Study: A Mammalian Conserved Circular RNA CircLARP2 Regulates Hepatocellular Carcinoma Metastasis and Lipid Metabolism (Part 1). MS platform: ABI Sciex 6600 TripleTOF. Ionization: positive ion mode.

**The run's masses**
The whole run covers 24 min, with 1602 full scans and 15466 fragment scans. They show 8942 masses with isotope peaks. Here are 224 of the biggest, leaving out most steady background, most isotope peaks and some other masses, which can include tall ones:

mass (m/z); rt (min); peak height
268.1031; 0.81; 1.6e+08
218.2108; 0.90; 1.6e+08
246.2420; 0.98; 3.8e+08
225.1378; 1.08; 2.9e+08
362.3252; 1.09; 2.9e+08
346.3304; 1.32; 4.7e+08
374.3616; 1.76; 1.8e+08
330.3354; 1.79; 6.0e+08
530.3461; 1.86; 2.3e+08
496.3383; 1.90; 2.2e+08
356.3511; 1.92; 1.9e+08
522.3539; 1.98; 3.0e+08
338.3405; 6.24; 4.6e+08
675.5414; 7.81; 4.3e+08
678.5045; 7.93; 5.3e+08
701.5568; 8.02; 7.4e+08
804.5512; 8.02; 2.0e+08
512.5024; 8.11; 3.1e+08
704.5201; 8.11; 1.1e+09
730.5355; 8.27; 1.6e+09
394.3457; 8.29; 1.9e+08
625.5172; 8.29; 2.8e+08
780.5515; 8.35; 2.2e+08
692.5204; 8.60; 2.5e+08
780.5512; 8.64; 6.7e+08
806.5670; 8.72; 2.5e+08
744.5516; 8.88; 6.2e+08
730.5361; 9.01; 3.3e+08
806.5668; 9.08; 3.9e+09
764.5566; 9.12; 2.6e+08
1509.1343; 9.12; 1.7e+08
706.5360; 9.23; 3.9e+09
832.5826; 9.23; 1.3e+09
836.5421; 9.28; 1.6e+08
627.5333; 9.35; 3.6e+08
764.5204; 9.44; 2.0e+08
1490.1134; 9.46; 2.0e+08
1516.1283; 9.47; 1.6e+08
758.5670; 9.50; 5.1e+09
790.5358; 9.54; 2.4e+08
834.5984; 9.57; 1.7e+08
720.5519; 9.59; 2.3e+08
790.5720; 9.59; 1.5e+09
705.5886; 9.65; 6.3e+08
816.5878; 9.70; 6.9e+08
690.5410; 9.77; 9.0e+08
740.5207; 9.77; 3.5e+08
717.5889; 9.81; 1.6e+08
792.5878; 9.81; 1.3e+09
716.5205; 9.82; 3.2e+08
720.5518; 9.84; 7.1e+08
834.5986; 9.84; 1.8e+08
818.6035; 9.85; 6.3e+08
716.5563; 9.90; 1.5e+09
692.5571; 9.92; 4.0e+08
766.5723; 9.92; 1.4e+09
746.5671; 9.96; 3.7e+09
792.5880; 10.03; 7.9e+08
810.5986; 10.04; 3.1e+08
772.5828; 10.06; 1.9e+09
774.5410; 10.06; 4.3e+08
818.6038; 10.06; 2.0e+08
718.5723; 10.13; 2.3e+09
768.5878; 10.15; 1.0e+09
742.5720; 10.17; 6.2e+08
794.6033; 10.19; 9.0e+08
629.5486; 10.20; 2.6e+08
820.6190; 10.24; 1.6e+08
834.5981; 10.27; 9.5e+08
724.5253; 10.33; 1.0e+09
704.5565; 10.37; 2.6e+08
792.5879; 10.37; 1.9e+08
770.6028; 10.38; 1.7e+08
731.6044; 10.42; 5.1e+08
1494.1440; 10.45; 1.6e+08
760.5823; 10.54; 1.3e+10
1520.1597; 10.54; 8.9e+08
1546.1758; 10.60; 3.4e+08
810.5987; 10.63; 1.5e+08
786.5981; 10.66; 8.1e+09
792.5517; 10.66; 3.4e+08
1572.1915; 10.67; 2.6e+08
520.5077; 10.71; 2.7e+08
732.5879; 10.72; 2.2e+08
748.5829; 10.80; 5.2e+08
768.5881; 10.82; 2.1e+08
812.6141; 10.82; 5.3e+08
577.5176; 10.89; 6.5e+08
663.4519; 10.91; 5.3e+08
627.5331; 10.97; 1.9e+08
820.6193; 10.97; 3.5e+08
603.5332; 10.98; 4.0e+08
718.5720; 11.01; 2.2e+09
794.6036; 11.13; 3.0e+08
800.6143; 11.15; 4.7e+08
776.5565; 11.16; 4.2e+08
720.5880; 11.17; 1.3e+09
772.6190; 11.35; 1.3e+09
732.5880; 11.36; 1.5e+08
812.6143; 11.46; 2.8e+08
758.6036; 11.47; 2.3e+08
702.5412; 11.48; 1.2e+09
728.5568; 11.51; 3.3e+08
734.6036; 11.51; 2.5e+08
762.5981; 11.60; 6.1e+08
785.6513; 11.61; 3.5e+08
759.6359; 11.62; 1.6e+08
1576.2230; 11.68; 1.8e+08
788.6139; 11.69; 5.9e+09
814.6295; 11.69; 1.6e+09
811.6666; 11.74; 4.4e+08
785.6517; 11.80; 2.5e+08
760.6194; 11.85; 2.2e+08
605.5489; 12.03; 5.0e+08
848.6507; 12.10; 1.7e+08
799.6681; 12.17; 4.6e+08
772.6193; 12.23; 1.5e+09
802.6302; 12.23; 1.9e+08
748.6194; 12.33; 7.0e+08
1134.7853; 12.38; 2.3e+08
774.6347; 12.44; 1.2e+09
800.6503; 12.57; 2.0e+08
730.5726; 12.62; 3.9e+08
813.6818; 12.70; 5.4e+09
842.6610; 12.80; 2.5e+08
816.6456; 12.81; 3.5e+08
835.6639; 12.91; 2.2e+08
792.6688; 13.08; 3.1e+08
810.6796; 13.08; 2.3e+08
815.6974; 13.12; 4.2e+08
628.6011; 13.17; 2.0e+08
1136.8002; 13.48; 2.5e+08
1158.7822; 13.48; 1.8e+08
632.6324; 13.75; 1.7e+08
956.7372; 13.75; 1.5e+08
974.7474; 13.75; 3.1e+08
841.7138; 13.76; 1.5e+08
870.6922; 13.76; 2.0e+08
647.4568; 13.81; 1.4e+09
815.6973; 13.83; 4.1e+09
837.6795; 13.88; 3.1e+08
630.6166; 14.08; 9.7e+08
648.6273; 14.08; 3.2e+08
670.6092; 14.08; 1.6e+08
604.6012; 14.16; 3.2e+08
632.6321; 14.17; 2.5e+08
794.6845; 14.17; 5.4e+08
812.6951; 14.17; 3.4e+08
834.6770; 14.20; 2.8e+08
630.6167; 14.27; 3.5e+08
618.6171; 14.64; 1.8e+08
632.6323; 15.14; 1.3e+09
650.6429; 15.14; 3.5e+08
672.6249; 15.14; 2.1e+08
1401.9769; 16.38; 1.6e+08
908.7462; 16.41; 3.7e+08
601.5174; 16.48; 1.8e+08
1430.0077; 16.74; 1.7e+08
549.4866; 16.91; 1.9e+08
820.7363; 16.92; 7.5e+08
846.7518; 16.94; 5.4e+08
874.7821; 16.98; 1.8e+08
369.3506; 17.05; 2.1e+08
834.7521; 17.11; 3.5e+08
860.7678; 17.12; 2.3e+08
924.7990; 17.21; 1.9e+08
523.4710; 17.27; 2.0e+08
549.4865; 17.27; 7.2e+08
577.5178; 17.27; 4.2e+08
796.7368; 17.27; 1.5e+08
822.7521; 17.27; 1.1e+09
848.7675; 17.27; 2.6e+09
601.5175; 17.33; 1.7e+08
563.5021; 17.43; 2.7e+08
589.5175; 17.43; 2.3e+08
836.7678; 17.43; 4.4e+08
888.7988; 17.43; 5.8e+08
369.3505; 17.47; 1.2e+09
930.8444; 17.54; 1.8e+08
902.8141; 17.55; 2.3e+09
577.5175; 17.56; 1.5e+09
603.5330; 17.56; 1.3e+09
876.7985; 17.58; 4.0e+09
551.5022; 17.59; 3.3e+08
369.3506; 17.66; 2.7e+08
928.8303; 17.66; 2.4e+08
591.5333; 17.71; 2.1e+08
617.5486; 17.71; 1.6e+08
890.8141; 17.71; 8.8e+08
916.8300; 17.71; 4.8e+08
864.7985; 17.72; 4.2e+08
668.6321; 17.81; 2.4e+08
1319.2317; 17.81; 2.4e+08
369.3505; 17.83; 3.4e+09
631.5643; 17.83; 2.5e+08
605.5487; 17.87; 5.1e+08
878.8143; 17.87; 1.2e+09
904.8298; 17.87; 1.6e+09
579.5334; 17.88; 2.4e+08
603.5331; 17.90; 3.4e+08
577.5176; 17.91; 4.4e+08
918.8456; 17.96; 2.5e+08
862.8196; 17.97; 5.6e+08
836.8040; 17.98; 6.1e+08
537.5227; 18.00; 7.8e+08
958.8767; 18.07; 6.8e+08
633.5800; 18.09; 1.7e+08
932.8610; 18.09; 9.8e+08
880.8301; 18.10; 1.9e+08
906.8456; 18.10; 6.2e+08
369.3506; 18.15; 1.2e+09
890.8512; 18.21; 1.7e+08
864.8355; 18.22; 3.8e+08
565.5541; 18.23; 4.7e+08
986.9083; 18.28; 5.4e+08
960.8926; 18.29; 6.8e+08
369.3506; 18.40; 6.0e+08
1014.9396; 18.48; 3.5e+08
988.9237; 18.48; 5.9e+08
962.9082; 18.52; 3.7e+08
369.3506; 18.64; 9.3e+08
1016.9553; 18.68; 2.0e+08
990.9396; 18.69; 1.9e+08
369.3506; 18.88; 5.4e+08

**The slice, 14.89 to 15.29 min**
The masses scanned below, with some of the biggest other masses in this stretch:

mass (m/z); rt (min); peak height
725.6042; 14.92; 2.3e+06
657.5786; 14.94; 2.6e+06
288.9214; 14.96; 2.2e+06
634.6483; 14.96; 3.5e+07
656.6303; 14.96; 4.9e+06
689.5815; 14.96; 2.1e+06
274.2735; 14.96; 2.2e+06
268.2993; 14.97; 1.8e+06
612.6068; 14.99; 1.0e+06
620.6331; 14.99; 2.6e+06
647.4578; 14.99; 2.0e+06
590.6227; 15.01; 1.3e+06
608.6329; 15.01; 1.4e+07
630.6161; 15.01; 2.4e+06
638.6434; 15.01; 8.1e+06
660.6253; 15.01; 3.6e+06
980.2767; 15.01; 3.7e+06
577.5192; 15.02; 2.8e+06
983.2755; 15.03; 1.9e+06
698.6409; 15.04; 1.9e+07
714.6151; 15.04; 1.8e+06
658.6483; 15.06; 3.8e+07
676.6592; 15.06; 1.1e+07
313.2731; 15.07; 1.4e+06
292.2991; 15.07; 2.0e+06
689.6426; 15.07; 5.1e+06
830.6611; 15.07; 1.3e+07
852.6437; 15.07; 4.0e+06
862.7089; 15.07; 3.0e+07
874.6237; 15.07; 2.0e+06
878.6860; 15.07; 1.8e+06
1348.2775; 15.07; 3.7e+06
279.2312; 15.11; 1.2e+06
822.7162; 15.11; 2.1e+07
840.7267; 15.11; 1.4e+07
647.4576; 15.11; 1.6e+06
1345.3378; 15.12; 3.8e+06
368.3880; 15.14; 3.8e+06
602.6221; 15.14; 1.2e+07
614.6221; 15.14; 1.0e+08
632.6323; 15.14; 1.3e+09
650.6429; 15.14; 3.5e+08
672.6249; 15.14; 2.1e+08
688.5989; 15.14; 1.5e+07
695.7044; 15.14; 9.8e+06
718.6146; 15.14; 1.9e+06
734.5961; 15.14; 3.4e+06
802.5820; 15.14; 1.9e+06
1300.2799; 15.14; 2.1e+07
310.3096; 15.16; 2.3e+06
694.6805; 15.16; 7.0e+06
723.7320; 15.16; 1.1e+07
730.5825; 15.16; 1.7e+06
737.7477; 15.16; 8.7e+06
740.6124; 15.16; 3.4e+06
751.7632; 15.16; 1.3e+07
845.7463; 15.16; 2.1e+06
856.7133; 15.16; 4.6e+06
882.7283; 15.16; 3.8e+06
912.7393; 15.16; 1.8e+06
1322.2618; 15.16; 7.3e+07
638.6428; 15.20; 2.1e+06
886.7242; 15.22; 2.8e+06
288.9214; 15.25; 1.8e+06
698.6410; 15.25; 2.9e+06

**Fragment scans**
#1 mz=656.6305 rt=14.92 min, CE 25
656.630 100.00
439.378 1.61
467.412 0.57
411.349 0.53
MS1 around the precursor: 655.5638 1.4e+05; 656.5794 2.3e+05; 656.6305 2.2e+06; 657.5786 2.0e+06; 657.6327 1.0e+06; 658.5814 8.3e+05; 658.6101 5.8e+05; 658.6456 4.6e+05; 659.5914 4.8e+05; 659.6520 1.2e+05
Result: Ion formula C42H83NNaO2+; adduct and structure open. Another ion of the same compound would help confirm this.

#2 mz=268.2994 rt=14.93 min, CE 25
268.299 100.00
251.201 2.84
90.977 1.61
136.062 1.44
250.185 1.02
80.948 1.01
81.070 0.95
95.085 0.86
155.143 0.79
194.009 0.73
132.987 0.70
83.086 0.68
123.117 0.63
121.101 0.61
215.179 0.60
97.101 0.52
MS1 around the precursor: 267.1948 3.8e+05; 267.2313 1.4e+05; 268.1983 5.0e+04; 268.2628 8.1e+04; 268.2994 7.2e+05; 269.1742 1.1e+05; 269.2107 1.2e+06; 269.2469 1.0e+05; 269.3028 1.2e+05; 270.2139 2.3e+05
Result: Fragments with one fitting formula: 97.101 C7H13+, 83.086 C6H11+.

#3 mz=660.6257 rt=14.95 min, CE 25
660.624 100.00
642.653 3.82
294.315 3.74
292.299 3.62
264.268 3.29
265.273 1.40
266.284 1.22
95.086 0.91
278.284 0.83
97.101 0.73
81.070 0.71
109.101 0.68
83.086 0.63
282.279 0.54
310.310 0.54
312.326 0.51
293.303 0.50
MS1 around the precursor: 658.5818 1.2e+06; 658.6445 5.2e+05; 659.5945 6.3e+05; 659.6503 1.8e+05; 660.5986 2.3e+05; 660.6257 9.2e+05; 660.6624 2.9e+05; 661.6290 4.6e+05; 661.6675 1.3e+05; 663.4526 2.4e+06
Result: Ion formula C41H83NNaO3+; adduct and structure open. Another ion of the same compound would help confirm this.

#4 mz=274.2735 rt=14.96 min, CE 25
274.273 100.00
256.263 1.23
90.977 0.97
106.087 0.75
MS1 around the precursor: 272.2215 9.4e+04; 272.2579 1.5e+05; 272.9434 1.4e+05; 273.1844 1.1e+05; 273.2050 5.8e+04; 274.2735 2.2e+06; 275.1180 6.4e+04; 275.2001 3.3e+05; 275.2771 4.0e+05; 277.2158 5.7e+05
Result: Ion formula C16H36NO2+; adduct and structure open.
Annotated peaks: 106.087 C4H12NO2+; 256.263 C16H34NO+ (loss of H2O); 274.273 C16H36NO2+ (precursor)

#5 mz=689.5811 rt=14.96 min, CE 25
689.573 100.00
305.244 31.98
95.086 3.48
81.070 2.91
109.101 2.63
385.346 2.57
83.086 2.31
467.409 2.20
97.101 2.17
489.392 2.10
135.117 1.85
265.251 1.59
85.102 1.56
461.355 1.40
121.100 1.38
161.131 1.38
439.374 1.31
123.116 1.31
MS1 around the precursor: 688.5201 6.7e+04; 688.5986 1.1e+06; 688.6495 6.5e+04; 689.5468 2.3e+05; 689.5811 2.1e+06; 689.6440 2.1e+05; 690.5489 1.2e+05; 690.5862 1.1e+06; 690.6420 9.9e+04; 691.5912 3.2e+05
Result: Ranked ion formulas (unconfirmed): C42H77N2O5+ 0.80. Under C42H77N2O5+: fragments: 489.392 C31H53O4+, 467.409 C29H55O4+, 385.346 C27H45O+, 305.244 C15H33N2O4+, 135.117 C10H15+, 123.116 C9H15+, 121.100 C9H13+, 109.101 C8H13+, 97.101 C7H13+, 95.086 C7H11+, 85.102 C6H13+, 83.086 C6H11+, 81.070 C6H9+.

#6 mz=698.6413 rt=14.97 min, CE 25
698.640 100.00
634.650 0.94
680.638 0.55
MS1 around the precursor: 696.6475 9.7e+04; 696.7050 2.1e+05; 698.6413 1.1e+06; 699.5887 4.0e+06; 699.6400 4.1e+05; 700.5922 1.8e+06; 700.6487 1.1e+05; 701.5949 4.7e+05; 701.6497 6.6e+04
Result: Tentatively the lipid Cer 44:2;O2 (C44H85NO3, [M+Na]+). Another ion of the same compound would help confirm this.
Annotated peaks: 634.650 C42H84NO2+ (loss of C2HNaO); 698.640 C44H85NNaO3+ (precursor)

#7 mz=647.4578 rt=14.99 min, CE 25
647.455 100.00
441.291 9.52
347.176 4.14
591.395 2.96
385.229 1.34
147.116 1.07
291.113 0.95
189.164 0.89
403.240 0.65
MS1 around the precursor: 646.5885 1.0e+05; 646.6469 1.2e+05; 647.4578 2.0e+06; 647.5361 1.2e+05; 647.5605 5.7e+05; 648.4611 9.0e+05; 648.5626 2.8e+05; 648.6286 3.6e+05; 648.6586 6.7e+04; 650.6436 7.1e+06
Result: [M+H]+ of C42H63O3P; a weak lead is Irgafos 168, CC(C)(C)c1ccc(OP(Oc2ccc(C(C)(C)C)cc2C(C)(C)C)Oc2ccc(C(C)(C)C)cc2C(C)(C)C)c(C(C)(C)C)c1 or something close to it.
Ranked candidates for C42H63O3P [M+H]+: Irgafos 168, CC(C)(C)c1ccc(OP(Oc2ccc(C(C)(C)C)cc2C(C)(C)C)Oc2ccc(C(C)(C)C)cc2C(C)(C)C)c(C(C)(C)C)c1 (0.31); tris(3,5-ditert-butylphenyl) phosphite, CC(C)(C)c1cc(OP(Oc2cc(C(C)(C)C)cc(C(C)(C)C)c2)Oc2cc(C(C)(C)C)cc(C(C)(C)C)c2)cc(C(C)(C)C)c1 (0.07); something else (0.62)
Annotated peaks: 147.116 C11H15+; 189.164 C14H21+; 347.176 C20H28O3P+; 403.240 C24H36O3P+; 591.395 C38H56O3P+ (loss of C4H8); 647.455 C42H64O3P+ (precursor)

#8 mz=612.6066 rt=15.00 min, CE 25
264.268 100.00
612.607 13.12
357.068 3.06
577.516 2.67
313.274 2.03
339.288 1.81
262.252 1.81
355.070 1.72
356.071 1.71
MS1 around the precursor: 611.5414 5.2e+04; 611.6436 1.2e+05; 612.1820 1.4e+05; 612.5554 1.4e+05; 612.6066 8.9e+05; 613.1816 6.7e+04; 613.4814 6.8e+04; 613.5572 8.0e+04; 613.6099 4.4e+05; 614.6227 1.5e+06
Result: Tentatively the lipid Cer 42:2;O2 (C42H81NO3, [M+H-2H2O]+). Another ion of the same compound would help confirm this.
Annotated peaks: 264.268 C18H34N+; 612.607 C42H78NO+ (precursor)

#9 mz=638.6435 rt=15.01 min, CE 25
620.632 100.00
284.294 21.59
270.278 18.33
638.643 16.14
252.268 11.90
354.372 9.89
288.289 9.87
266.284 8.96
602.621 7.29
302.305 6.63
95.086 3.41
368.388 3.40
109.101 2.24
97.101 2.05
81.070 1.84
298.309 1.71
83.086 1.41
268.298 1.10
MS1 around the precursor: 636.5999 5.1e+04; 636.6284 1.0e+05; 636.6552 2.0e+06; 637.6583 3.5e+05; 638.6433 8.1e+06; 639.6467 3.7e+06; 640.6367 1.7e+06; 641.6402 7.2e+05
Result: Probably Cer 41:0;O2, C41H83NO3, as [M+H]+.
Annotated peaks: 252.268 C17H34N+; 266.284 C18H36N+; 270.278 C17H36NO+; 284.294 C18H38NO+; 288.289 C17H38NO2+; 302.305 C18H40NO2+; 354.372 C23H48NO+; 620.632 C41H82NO2+ (loss of H2O); 638.643 C41H84NO3+ (precursor)

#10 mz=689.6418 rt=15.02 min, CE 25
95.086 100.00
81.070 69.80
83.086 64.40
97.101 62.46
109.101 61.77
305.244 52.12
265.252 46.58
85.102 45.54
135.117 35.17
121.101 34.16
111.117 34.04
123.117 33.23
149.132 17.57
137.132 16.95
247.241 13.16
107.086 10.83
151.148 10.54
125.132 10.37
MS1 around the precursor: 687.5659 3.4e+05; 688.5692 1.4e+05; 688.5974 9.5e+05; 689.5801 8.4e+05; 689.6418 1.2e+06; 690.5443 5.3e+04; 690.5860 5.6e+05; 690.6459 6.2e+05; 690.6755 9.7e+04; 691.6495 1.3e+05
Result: Likely formula C45H86O5 ([M+H-H2O]+, ion C45H85O4+).
Annotated peaks: 81.070 C6H9+; 83.086 C6H11+; 85.102 C6H13+; 95.086 C7H11+; 97.101 C7H13+; 107.086 C8H11+; 109.101 C8H13+; 111.117 C8H15+; 121.101 C9H13+; 123.117 C9H15+; 125.132 C9H17+; 135.117 C10H15+; 137.132 C10H17+; 149.132 C11H17+; 151.148 C11H19+; 265.252 C18H33O+

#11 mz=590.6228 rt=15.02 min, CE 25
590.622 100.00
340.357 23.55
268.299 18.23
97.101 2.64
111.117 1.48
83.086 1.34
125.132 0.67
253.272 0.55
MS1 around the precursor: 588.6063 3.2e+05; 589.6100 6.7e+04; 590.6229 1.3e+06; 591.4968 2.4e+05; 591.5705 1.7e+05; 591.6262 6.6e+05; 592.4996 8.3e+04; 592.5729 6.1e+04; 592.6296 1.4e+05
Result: Likely N-[(Z)-octadec-9-enyl]docosanamide, CCCCCCCCC=CCCCCCCCCNC(=O)CCCCCCCCCCCCCCCCCCCCC or a close isomer (C40H79NO, [M+H]+).
Annotated peaks: 83.086 C6H11+; 97.101 C7H13+; 111.117 C8H15+; 268.299 C18H38N+; 340.357 C22H46NO+; 590.622 C40H80NO+ (precursor)

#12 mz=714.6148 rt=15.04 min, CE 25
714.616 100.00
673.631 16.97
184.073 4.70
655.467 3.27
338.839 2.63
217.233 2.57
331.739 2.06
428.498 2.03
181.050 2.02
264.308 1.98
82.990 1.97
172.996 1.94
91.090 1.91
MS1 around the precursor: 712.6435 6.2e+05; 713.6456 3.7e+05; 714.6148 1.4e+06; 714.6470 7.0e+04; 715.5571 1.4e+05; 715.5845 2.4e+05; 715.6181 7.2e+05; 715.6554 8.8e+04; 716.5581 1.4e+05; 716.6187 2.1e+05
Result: Appears at about the same time as scan 6, and together they fit one molecule, C44H85NO3, as [M+Na]+ there and [M+K]+ here. The ion is then C44H85KNO3+.

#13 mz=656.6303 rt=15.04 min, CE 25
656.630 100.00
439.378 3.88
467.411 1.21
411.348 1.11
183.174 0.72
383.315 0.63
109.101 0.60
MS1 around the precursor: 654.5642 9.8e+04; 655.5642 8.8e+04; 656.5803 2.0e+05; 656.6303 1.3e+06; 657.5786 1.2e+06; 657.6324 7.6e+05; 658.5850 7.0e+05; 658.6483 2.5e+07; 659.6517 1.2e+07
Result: Ion formula C42H83NNaO2+; adduct and structure open. Another ion of the same compound would help confirm this.

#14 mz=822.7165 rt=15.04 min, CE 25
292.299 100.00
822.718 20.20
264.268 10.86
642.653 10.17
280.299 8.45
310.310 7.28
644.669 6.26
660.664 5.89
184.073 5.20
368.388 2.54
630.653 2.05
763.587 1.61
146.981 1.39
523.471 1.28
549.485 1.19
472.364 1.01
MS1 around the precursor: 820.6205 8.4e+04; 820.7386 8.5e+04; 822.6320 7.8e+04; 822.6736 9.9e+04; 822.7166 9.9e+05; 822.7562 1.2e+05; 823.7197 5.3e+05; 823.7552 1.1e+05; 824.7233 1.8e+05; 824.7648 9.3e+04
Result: Ion formula C50H96NO7+; adduct and structure open.

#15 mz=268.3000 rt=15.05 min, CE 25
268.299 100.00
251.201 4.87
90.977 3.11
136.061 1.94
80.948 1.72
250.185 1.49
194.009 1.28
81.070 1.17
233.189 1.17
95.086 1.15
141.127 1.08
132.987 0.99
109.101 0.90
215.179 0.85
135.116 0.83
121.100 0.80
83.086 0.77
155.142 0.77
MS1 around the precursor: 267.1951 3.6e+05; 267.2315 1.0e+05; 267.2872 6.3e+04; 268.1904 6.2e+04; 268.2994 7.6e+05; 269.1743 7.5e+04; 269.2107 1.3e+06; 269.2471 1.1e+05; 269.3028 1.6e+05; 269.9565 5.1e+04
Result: Fragments with one fitting formula: 83.086 C6H11+.

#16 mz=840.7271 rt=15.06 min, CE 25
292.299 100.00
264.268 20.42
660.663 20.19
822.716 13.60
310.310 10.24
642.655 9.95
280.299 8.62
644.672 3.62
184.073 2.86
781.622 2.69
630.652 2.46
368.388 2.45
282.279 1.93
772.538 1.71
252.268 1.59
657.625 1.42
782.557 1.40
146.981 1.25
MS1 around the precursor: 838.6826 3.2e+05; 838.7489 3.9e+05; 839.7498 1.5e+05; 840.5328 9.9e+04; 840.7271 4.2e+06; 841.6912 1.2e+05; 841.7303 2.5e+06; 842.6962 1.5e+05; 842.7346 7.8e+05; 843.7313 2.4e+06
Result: Probably HexCer 44:1;O2, C50H97NO8, as [M+H]+.
Annotated peaks: 264.268 C18H34N+; 280.299 C19H38N+; 292.299 C20H38N+; 310.310 C20H40NO+; 642.655 C44H84NO+; 822.716 C50H96NO7+ (loss of H2O)

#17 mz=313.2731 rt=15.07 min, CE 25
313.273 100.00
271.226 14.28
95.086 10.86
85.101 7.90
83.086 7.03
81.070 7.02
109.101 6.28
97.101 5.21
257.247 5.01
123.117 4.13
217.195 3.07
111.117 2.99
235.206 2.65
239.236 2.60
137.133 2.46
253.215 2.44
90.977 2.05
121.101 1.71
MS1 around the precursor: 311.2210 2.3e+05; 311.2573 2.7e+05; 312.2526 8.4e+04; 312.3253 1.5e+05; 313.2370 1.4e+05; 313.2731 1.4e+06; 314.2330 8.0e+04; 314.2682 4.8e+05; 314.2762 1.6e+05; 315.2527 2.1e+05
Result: Probably MG 16:0, C19H38O4, as [M+H-H2O]+.
Annotated peaks: 81.070 C6H9+; 83.086 C6H11+; 85.101 C6H13+; 95.086 C7H11+; 97.101 C7H13+; 109.101 C8H13+; 111.117 C8H15+; 121.101 C9H13+; 123.117 C9H15+; 137.133 C10H17+; 217.195 C16H25+; 235.206 C16H27O+; 239.236 C16H31O+ (loss of C3H6O2); 257.247 C16H33O2+ (loss of C3H4O); 271.226 C16H31O3+ (loss of C3H6); 313.273 C19H37O3+ (precursor)

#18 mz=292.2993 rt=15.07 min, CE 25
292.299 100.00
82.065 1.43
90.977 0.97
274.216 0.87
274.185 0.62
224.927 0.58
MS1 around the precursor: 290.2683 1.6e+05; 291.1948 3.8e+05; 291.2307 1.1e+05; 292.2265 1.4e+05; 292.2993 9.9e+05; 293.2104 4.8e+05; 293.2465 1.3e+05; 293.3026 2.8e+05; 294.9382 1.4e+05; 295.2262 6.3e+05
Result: Elutes with scan 16, which has this ion among its fragments, so it may be a piece formed before the scan. From this scan alone: Tentative composition C20H38N+. Another ion of the same compound would help confirm this.

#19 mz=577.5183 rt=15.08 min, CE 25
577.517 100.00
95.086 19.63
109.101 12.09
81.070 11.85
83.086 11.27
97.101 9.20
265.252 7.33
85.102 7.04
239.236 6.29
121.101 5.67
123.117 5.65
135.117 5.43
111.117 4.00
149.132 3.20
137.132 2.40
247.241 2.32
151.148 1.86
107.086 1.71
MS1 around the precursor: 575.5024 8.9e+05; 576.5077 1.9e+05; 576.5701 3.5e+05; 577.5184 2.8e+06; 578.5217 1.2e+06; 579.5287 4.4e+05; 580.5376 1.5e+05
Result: Ion formula C37H69O4+; adduct and structure open.
Annotated peaks: 81.070 C6H9+; 83.086 C6H11+; 85.102 C6H13+; 95.086 C7H11+; 97.101 C7H13+; 107.086 C8H11+; 109.101 C8H13+; 111.117 C8H15+; 121.101 C9H13+; 123.117 C9H15+; 135.117 C10H15+; 137.132 C10H17+; 149.132 C11H17+; 151.148 C11H19+; 239.236 C16H31O+; 247.241 C18H31+; 265.252 C18H33O+; 577.517 C37H69O4+ (precursor)

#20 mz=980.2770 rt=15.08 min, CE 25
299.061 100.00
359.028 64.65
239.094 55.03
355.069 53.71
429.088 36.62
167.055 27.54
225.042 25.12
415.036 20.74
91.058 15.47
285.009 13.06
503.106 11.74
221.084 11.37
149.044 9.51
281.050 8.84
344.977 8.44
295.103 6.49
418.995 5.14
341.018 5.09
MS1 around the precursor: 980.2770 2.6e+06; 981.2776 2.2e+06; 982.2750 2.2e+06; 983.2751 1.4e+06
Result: Reads as siloxane background ion.

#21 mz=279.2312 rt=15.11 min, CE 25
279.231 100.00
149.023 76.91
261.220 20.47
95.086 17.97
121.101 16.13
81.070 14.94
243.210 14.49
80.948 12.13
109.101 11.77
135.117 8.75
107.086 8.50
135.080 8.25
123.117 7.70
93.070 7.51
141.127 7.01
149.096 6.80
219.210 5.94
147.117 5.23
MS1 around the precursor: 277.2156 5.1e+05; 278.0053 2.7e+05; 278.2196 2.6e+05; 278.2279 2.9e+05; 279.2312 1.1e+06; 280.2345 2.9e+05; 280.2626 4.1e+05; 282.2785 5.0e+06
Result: Ion formula C18H31O2+; adduct and structure open.

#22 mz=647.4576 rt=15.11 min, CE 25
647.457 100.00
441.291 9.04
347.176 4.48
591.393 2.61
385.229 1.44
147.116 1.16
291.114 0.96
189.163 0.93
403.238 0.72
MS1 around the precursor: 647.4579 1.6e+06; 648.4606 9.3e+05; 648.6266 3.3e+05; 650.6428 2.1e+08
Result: [M+H]+ of C42H63O3P; a weak lead is Irgafos 168, CC(C)(C)c1ccc(OP(Oc2ccc(C(C)(C)C)cc2C(C)(C)C)Oc2ccc(C(C)(C)C)cc2C(C)(C)C)c(C(C)(C)C)c1 or something close to it. Class: Benzene and substituted derivatives.
Ranked candidates for C42H63O3P [M+H]+: Irgafos 168, CC(C)(C)c1ccc(OP(Oc2ccc(C(C)(C)C)cc2C(C)(C)C)Oc2ccc(C(C)(C)C)cc2C(C)(C)C)c(C(C)(C)C)c1 (0.31); tris(3,5-ditert-butylphenyl) phosphite, CC(C)(C)c1cc(OP(Oc2cc(C(C)(C)C)cc(C(C)(C)C)c2)Oc2cc(C(C)(C)C)cc(C(C)(C)C)c2)cc(C(C)(C)C)c1 (0.07); something else (0.62)
Annotated peaks: 147.116 C11H15+; 189.163 C14H21+; 291.114 C16H20O3P+; 347.176 C20H28O3P+; 647.457 C42H64O3P+ (precursor)

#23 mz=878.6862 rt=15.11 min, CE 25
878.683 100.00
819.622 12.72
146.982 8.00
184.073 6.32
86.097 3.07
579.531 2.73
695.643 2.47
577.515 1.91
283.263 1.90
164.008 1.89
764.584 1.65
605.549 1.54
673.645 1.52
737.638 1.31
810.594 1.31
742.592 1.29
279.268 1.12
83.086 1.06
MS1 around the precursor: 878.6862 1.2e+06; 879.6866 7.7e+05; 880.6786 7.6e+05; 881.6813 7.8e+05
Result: Elutes with scan 16, and the two masses fit one molecule, C50H97NO8, as [M+H]+ there and [M+K]+ here. From this scan alone: Fragments with one fitting formula: 86.097 C5H12N+, 83.086 C6H11+.

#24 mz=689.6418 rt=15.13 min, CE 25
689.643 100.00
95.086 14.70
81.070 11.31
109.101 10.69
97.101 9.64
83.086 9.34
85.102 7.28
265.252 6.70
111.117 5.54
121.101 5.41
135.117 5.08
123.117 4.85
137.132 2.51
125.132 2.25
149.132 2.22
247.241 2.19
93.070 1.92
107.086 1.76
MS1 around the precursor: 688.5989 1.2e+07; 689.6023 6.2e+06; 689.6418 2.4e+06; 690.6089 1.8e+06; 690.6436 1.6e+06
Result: Likely formula C45H86O5 ([M+H-H2O]+, ion C45H85O4+). The spectrum may be mixed.
Annotated peaks: 81.070 C6H9+; 83.086 C6H11+; 85.102 C6H13+; 93.070 C7H9+; 95.086 C7H11+; 97.101 C7H13+; 107.086 C8H11+; 109.101 C8H13+; 111.117 C8H15+; 121.101 C9H13+; 123.117 C9H15+; 125.132 C9H17+; 135.117 C10H15+; 137.132 C10H17+; 149.132 C11H17+; 247.241 C18H31+; 265.252 C18H33O+; 689.643 C45H85O4+ (precursor)

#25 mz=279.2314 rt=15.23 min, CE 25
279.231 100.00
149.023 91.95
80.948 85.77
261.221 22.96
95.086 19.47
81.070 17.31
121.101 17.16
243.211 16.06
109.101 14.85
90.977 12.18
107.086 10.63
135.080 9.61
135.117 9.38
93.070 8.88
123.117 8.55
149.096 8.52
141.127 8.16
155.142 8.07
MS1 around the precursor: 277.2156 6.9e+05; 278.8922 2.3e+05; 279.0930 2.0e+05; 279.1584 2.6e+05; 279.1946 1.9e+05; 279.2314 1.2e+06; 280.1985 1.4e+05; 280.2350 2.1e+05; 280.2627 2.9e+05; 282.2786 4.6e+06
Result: Ion formula C18H31O2+; adduct and structure open.

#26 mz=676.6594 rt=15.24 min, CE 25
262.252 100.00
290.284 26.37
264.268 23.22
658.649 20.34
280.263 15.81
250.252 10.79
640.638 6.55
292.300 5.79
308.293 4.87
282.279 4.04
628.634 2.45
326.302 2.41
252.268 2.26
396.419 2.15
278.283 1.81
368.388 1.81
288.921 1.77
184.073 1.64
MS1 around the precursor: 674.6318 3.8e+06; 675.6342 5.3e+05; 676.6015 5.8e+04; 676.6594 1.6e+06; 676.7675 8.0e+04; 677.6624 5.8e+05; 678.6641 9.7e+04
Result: This mass peaks at the same time as that of scan 6, and the two masses fit one molecule, C44H85NO3, as [M+Na]+ there and [M+H]+ here. Tentatively the lipid Cer 44:2;O2 (C44H85NO3, [M+H]+).
Annotated peaks: 262.252 C18H32N+; 264.268 C18H34N+; 280.263 C18H34NO+; 282.279 C18H36NO+; 290.284 C20H36N+; 292.300 C20H38N+; 640.638 C44H82NO+ (loss of 2 H2O); 658.649 C44H84NO2+ (loss of H2O)

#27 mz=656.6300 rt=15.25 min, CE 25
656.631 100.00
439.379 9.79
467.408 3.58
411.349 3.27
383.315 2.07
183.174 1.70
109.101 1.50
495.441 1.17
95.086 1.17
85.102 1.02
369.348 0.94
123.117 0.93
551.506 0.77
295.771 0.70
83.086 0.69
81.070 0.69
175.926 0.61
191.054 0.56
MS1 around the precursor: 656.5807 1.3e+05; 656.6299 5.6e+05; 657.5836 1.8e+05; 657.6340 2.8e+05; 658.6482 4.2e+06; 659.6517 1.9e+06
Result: Ion formula C42H83NNaO2+; adduct and structure open. Another ion of the same compound would help confirm this.

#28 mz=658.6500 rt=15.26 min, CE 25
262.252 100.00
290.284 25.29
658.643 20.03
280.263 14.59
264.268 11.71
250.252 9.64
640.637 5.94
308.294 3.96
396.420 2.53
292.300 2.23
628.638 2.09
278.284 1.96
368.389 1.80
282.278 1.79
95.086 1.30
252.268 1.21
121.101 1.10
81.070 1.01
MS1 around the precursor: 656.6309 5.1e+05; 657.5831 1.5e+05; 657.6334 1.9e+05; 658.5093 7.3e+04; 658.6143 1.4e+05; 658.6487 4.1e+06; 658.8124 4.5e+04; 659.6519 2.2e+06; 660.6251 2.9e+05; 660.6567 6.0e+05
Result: Probably Cer 44:2;O2, C44H85NO3, as [M+H-H2O]+.
Annotated peaks: 250.252 C17H32N+; 262.252 C18H32N+; 264.268 C18H34N+; 280.263 C18H34NO+; 290.284 C20H36N+; 658.643 C44H84NO2+ (precursor)

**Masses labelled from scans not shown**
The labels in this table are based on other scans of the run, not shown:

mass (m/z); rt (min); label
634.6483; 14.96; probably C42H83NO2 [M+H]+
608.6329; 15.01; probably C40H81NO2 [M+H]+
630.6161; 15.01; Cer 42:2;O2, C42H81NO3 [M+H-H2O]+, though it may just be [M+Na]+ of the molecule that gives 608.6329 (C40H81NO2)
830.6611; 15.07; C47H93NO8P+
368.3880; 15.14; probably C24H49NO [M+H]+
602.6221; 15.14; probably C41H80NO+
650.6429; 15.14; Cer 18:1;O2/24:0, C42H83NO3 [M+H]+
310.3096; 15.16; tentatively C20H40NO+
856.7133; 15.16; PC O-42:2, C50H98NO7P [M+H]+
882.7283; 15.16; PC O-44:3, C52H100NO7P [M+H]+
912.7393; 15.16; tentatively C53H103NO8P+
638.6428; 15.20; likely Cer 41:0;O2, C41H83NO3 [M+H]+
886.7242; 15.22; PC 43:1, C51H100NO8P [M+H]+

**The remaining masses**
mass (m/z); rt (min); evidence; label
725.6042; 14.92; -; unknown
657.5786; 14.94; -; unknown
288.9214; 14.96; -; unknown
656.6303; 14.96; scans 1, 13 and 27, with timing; probably [M+Na]+ of the molecule that gives 634.6483 (C42H83NO2)
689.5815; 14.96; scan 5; unknown
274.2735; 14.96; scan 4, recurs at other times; C16H36NO2+ (perhaps background, or a peak's tail)
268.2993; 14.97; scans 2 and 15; unknown
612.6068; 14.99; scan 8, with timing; tentatively Cer 42:2;O2, C42H81NO3 [M+H-2H2O]+, though it may just be [M+Na]+ of the molecule that gives 590.6227 (likely N-[(Z)-octadec-9-enyl]docosanamide or an isomer)
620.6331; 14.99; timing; probably [M+H-H2O]+ of the molecule that gives 638.6434 (likely Cer 41:0;O2)
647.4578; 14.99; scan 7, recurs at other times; tentatively Irgafos 168 or an isomer, C42H63O3P [M+H]+, usually a lab contaminant (perhaps background, or a peak's tail)
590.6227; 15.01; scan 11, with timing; likely N-[(Z)-octadec-9-enyl]docosanamide or an isomer, C40H79NO [M+H]+, though it may just be [M+H-H2O]+ of the molecule that gives 608.6329 (C40H81NO2)
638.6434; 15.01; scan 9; likely Cer 41:0;O2, C41H83NO3 [M+H]+
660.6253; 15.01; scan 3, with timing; probably [M+Na]+ of the molecule that gives 638.6434 (likely Cer 41:0;O2)
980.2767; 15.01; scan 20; probably a siloxane background ion
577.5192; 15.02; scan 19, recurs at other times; C37H69O4+ (perhaps background, or a peak's tail)
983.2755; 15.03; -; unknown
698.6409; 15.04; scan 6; tentatively Cer 44:2;O2, C44H85NO3 [M+Na]+
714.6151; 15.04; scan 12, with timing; probably [M+K]+ of the molecule that gives 698.6409 (tentatively Cer 44:2;O2)
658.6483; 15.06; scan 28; likely Cer 44:2;O2, C44H85NO3 [M+H-H2O]+
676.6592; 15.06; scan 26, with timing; probably [M+H]+ of the molecule that gives 658.6483 (likely Cer 44:2;O2)
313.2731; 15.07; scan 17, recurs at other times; likely MG 16:0, C19H38O4 [M+H-H2O]+ (perhaps background, or a peak's tail)
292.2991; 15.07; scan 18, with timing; C20H38N+, probably an in-source fragment of the molecule that gives 840.7267 (likely HexCer 44:1;O2)
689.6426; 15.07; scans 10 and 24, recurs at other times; probably C45H86O5 [M+H-H2O]+ (perhaps background, or a peak's tail)
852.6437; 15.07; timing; probably [M+Na]+ of the molecule that gives 830.6611 (C47H92NO8P)
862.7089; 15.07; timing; probably [M+Na]+ of the molecule that gives 840.7267 (likely HexCer 44:1;O2)
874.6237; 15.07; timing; probably [M+2Na-H]+ of the molecule that gives 830.6611 (C47H92NO8P)
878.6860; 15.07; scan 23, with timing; probably [M+K]+ of the molecule that gives 840.7267 (likely HexCer 44:1;O2)
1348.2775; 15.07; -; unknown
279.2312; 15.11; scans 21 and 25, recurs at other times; probably C18H31O2+ (perhaps background, or a peak's tail)
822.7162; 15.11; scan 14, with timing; probably [M+H-H2O]+ of the molecule that gives 840.7267 (likely HexCer 44:1;O2)
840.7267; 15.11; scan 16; likely HexCer 44:1;O2, C50H97NO8 [M+H]+
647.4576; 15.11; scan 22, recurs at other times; tentatively Irgafos 168 or an isomer, C42H63O3P [M+H]+, usually a lab contaminant (perhaps background, or a peak's tail)
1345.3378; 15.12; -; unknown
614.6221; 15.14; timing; probably [M+H-2H2O]+ of the molecule that gives 650.6429 (Cer 18:1;O2/24:0)
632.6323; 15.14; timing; probably [M+H-H2O]+ of the molecule that gives 650.6429 (Cer 18:1;O2/24:0)
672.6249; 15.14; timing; probably [M+Na]+ of the molecule that gives 650.6429 (Cer 18:1;O2/24:0)
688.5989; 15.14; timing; probably [M+K]+ of the molecule that gives 650.6429 (Cer 18:1;O2/24:0)
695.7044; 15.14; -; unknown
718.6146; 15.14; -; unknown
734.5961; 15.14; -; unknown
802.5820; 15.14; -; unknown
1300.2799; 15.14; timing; probably [2M+H]+ of the molecule that gives 650.6429 (Cer 18:1;O2/24:0)
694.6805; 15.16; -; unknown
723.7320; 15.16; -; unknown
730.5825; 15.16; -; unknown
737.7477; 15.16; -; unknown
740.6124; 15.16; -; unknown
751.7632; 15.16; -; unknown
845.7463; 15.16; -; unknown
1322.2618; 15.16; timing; probably [2M+Na]+ of the molecule that gives 650.6429 (Cer 18:1;O2/24:0)
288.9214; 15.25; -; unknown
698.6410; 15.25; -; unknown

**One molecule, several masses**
- At 14.96 min, 2 masses probably come from one molecule, C42H83NO2: 634.6483 [M+H]+ and 656.6303 [M+Na]+.
- At 15.01 min, 3 masses probably come from one molecule, likely Cer 41:0;O2 (C41H83NO3): 638.6434 [M+H]+, 660.6253 [M+Na]+ and 620.6331 [M+H-H2O]+.
- At 15.04 min, 2 masses probably come from one molecule, tentatively Cer 44:2;O2 (C44H85NO3): 698.6409 [M+Na]+ and 714.6151 [M+K]+.
- At 15.06 min, 2 masses probably come from one molecule, likely Cer 44:2;O2 (C44H85NO3): 658.6483 [M+H-H2O]+ and 676.6592 [M+H]+.
- At 15.07 min, 3 masses probably come from one molecule, C47H92NO8P: 830.6611 [M+H]+, 852.6437 [M+Na]+ and 874.6237 [M+2Na-H]+.
- At 15.11 min, 5 masses probably come from one molecule, likely HexCer 44:1;O2 (C50H97NO8): 840.7267 [M+H]+, 862.7089 [M+Na]+, 878.6860 [M+K]+, 822.7162 [M+H-H2O]+ and 292.2991 fragment.
- At 15.14 min, 7 masses probably come from one molecule, Cer 18:1;O2/24:0 (C42H83NO3): 650.6429 [M+H]+, 672.6249 [M+Na]+, 688.5989 [M+K]+, 632.6323 [M+H-H2O]+, 614.6221 [M+H-2H2O]+, 1300.2799 [2M+H]+ and 1322.2618 [2M+Na]+.